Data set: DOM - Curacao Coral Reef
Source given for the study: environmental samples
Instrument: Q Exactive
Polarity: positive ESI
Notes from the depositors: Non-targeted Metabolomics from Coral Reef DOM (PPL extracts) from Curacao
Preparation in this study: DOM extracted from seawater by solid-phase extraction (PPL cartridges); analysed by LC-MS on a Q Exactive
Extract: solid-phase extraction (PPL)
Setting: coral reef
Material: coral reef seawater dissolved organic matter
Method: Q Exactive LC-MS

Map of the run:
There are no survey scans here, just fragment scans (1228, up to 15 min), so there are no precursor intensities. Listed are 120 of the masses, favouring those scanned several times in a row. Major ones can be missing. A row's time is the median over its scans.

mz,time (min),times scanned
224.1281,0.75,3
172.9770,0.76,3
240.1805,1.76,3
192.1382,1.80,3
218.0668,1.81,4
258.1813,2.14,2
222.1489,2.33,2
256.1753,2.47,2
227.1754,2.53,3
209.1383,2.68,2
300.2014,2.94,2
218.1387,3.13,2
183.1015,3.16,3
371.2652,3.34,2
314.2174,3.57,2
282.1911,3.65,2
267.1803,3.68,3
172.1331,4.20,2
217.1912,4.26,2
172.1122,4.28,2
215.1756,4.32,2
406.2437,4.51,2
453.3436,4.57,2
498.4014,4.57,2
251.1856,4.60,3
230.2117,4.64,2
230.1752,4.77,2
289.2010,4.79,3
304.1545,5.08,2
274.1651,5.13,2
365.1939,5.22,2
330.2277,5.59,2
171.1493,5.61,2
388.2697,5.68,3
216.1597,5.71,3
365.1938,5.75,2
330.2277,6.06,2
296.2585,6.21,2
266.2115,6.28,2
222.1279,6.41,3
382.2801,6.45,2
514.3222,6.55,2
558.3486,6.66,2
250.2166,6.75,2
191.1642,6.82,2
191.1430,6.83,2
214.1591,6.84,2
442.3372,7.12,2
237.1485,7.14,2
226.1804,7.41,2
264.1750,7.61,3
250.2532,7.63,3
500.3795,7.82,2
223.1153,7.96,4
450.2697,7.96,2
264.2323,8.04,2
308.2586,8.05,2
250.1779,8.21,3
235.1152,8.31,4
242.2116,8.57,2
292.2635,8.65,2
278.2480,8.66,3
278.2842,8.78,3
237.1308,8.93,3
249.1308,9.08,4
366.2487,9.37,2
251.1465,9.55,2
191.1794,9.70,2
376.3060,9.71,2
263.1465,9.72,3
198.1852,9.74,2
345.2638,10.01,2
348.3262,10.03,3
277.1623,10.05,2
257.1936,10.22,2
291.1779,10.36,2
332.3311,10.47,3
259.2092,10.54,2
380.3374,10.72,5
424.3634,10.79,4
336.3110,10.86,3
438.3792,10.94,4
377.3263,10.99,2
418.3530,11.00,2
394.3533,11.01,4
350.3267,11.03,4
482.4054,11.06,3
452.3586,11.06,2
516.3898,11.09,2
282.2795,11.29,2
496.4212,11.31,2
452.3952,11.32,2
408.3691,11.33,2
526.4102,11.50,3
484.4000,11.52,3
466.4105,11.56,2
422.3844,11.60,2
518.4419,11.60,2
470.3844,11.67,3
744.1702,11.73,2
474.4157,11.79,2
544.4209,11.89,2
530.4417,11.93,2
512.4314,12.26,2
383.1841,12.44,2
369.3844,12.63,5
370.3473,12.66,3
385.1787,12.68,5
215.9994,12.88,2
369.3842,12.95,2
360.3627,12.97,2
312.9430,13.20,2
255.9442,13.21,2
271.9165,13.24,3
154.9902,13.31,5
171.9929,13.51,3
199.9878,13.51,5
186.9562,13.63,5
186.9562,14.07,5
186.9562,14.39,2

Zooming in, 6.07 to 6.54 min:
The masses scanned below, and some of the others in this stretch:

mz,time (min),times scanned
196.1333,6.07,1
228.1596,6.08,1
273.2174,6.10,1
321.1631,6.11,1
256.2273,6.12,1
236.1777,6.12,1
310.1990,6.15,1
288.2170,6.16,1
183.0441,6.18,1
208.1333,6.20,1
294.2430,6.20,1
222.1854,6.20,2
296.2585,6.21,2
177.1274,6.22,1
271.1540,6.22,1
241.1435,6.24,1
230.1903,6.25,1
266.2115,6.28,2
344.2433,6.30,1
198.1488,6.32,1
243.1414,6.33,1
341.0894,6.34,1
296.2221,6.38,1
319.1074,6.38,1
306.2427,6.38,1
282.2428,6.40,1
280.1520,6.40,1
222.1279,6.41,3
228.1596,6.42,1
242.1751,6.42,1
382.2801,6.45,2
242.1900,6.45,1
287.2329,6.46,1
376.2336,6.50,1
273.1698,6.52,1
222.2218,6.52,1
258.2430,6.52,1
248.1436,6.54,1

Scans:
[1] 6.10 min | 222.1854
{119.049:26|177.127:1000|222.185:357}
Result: Ion formula C14H24NO+; adduct and structure open.

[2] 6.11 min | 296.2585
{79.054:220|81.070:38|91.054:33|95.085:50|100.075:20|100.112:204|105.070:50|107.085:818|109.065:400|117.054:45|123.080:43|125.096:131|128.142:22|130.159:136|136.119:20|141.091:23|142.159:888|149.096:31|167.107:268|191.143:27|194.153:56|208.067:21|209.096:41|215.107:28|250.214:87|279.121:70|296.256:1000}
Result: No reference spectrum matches. Ranked ion formulas (unconfirmed): C18H34NO2+, score 0.80. Assuming C18H34NO2+: fragment formulas: 167.107 C10H15O2+, 142.159 C9H20N+, 109.065 C7H9O+, 107.085 C8H11+.

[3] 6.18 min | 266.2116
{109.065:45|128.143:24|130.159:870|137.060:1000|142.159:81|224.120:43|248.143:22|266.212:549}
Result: Assigned ions: 142.159 C9H20N+, 137.060 C8H9O2+, 130.159 C8H20N+, 109.065 C7H9O+. C16H28NO2+; most likely C16H27NO2 as [M+H]+. No structure assigned. Class: Phenols.
Candidates for C16H27NO2 [M+H]+, with the chance of each: 4-[2-(dibutylamino)ethyl]benzene-1,2-diol, CCCCN(CCCC)CCc1ccc(O)c(O)c1 0.07 | 4-[2-(octylamino)ethyl]benzene-1,2-diol, CCCCCCCCNCCc1ccc(O)c(O)c1 0.03 | other 0.90

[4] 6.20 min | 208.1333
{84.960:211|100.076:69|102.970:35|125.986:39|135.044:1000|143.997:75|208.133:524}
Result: Ion formula C12H18NO2+; adduct and structure open. Class: Benzene and substituted derivatives.

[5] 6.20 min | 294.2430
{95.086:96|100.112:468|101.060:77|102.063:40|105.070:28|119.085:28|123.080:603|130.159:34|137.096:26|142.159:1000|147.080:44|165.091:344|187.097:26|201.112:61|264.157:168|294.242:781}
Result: Assigned product ions: 142.159 C9H20N+, 123.080 C8H11O+. Ion formula C18H32NO2+; adduct and structure open.

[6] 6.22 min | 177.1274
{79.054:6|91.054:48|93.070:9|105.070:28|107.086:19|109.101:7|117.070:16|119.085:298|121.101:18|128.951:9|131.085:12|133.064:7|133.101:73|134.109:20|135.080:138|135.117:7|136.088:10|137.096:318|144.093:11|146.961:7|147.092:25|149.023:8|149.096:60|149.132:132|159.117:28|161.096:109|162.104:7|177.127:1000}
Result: Peaks explained: 137.096 C9H13O+, 135.080 C9H11O+, 119.085 C9H11+. Ion formula C12H17O+; adduct and structure open.

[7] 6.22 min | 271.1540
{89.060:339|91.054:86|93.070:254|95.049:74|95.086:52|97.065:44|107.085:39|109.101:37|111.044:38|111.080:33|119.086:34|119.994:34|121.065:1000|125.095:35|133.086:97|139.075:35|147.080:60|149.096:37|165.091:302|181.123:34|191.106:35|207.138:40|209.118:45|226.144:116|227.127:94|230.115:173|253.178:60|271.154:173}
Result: Likely 2-[2-[2-(2-phenoxyethoxy)ethoxy]ethoxy]ethanol, OCCOCCOCCOCCOc1ccccc1 (C14H22O5, [M+H]+). Class: Phenol ethers.
Candidates for C14H22O5 [M+H]+, with the chance of each: 2-[2-[2-(2-phenoxyethoxy)ethoxy]ethoxy]ethanol, OCCOCCOCCOCCOc1ccccc1 0.74 | other 0.26

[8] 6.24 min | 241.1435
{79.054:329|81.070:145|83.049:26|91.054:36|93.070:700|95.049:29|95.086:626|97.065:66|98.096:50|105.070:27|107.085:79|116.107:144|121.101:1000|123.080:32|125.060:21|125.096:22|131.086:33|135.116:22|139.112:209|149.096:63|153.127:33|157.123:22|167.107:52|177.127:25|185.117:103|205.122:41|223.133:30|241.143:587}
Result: Peaks explained: 121.101 C9H13+, 95.086 C7H11+, 93.070 C7H9+. Ion formula C13H21O4+; adduct and structure open.

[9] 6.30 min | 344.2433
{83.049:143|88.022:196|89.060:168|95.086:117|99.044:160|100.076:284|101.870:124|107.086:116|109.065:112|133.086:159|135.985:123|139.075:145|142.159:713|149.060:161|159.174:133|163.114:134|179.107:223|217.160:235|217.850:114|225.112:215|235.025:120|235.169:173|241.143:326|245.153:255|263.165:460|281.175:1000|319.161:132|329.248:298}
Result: Peaks explained: 281.175 C16H25O4+, 263.165 C16H23O3+, 142.159 C9H20N+. Ion formula C18H34NO5+; adduct and structure open.

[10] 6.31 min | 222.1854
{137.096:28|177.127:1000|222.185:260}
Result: Ion formula C14H24NO+; adduct and structure open.

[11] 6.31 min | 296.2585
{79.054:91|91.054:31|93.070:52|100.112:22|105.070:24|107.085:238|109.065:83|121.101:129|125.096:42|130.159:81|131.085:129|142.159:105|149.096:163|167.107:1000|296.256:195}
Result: Fragments: 167.107 C10H15O2+, 149.096 C10H13O+, 121.101 C9H13+, 107.085 C8H11+. Ion formula C18H34NO2+; adduct and structure open.

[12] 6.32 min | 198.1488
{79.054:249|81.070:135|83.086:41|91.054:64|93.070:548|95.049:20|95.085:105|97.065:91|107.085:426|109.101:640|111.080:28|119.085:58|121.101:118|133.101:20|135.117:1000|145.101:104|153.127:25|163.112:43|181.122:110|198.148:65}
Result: Fragments: 135.117 C10H15+, 109.101 C8H13+, 93.070 C7H9+. Ion formula C11H20NO2+; adduct and structure open.

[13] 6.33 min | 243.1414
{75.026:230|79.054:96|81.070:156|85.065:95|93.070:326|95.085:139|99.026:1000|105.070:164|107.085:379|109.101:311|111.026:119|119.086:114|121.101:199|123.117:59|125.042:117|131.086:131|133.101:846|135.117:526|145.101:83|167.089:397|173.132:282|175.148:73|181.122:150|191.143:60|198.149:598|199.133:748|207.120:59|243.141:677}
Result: Fragments: 167.089 C10H15S+, 135.117 C10H15+, 133.101 C10H13+, 107.085 C8H11+, 99.026 C5H7S+, 93.070 C7H9+. Ion formula C13H23O2S+; adduct and structure open.

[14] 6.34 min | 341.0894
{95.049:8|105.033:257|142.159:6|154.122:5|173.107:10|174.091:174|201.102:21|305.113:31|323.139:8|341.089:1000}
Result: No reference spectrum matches. Ranked ion formulas (unconfirmed): C15H18ClN2O5+, score 0.12. Neutral losses: HCl to 305.113.

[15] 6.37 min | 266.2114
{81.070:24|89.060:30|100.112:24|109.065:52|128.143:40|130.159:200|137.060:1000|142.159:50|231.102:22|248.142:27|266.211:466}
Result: Peaks explained: 142.159 C9H20N+, 137.060 C8H9O2+, 130.159 C8H20N+, 109.065 C7H9O+. Ion formula C16H28NO2+; adduct and structure open. Class: Phenols.

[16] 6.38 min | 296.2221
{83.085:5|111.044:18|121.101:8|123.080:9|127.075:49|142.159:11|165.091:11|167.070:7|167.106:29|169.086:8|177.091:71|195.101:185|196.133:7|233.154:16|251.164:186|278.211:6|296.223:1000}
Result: Fragments: 251.164 C15H23O3+, 195.101 C11H15O3+. Ion formula C17H30NO3+; adduct and structure open.

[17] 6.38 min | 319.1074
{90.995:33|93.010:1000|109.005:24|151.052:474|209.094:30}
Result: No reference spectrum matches. Ranked ion formulas (unconfirmed): C15H21NaO4P+, score 0.09.

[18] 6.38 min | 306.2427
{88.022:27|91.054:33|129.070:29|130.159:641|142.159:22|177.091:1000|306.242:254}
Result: Fragment formulas: 177.091 C11H13O2+, 130.159 C8H20N+. Ion formula C19H32NO2+; adduct and structure open.

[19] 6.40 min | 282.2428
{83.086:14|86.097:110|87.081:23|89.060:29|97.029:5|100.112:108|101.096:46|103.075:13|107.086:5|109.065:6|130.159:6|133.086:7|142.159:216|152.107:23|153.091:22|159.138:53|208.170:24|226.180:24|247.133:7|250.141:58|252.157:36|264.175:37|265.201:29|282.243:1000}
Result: Assigned ions: 226.180 C13H24NO2+, 159.138 C9H19O2+, 142.159 C9H20N+, 101.096 C6H13O+, 100.112 C6H14N+, 86.097 C5H12N+. Ion formula C17H32NO2+; adduct and structure open.

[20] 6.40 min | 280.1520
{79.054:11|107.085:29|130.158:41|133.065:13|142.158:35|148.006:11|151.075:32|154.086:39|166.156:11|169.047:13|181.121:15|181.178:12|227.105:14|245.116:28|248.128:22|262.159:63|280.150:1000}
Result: Ion formula C13H23NNaO4+; adduct and structure open. This ion alone may not settle the call.

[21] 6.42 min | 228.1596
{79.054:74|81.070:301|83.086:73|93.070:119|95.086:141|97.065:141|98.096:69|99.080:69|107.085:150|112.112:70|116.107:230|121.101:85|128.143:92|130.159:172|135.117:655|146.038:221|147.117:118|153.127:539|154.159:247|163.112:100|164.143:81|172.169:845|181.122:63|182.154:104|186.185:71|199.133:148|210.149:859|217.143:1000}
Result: Fragments: 210.149 C12H20NO2+, 172.169 C10H22NO+, 153.127 C10H17O+, 135.117 C10H15+. Ion formula C12H22NO3+; adduct and structure open.

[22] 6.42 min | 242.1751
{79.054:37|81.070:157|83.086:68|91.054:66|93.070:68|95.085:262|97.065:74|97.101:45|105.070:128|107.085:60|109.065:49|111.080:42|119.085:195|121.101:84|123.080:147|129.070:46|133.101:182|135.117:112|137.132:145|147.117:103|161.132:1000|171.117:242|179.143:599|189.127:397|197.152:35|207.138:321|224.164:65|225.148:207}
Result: Ion formula C13H24NO3+; adduct and structure open.

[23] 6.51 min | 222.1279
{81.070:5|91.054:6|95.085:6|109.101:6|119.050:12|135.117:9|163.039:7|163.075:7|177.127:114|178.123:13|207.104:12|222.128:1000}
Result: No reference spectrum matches. Formula: undetermined. Fragments with one fitting formula: 91.054 C7H7+.

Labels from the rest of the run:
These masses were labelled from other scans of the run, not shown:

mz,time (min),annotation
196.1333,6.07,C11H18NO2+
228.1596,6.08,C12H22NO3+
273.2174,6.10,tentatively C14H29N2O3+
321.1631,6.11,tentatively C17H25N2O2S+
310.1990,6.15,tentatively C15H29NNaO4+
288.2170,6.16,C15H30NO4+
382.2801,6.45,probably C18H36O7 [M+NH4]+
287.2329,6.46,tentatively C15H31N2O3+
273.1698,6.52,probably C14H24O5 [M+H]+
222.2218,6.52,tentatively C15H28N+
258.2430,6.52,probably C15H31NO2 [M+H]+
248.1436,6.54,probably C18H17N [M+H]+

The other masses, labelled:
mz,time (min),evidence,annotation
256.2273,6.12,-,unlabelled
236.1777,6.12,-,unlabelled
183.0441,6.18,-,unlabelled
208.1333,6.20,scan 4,C12H18NO2+
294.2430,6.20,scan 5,C18H32NO2+
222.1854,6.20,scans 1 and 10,C14H24NO+
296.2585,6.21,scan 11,C18H34NO2+
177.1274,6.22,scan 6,C12H17O+
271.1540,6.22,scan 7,"likely 2-[2-[2-(2-phenoxyethoxy)ethoxy]ethoxy]ethanol, C14H22O5 [M+H]+, usually a lab contaminant"
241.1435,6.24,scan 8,C13H21O4+
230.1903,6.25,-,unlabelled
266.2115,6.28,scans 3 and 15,probably C16H27NO2 [M+H]+
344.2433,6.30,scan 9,C18H34NO5+
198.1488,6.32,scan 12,C11H20NO2+
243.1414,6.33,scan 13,C13H23O2S+
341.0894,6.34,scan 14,unlabelled
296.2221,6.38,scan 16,C17H30NO3+
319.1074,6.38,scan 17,unlabelled
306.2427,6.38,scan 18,C19H32NO2+
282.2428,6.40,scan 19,C17H32NO2+
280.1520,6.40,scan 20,probably C13H23NNaO4+
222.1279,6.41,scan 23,unlabelled
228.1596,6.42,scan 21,C12H22NO3+
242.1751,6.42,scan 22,C13H24NO3+
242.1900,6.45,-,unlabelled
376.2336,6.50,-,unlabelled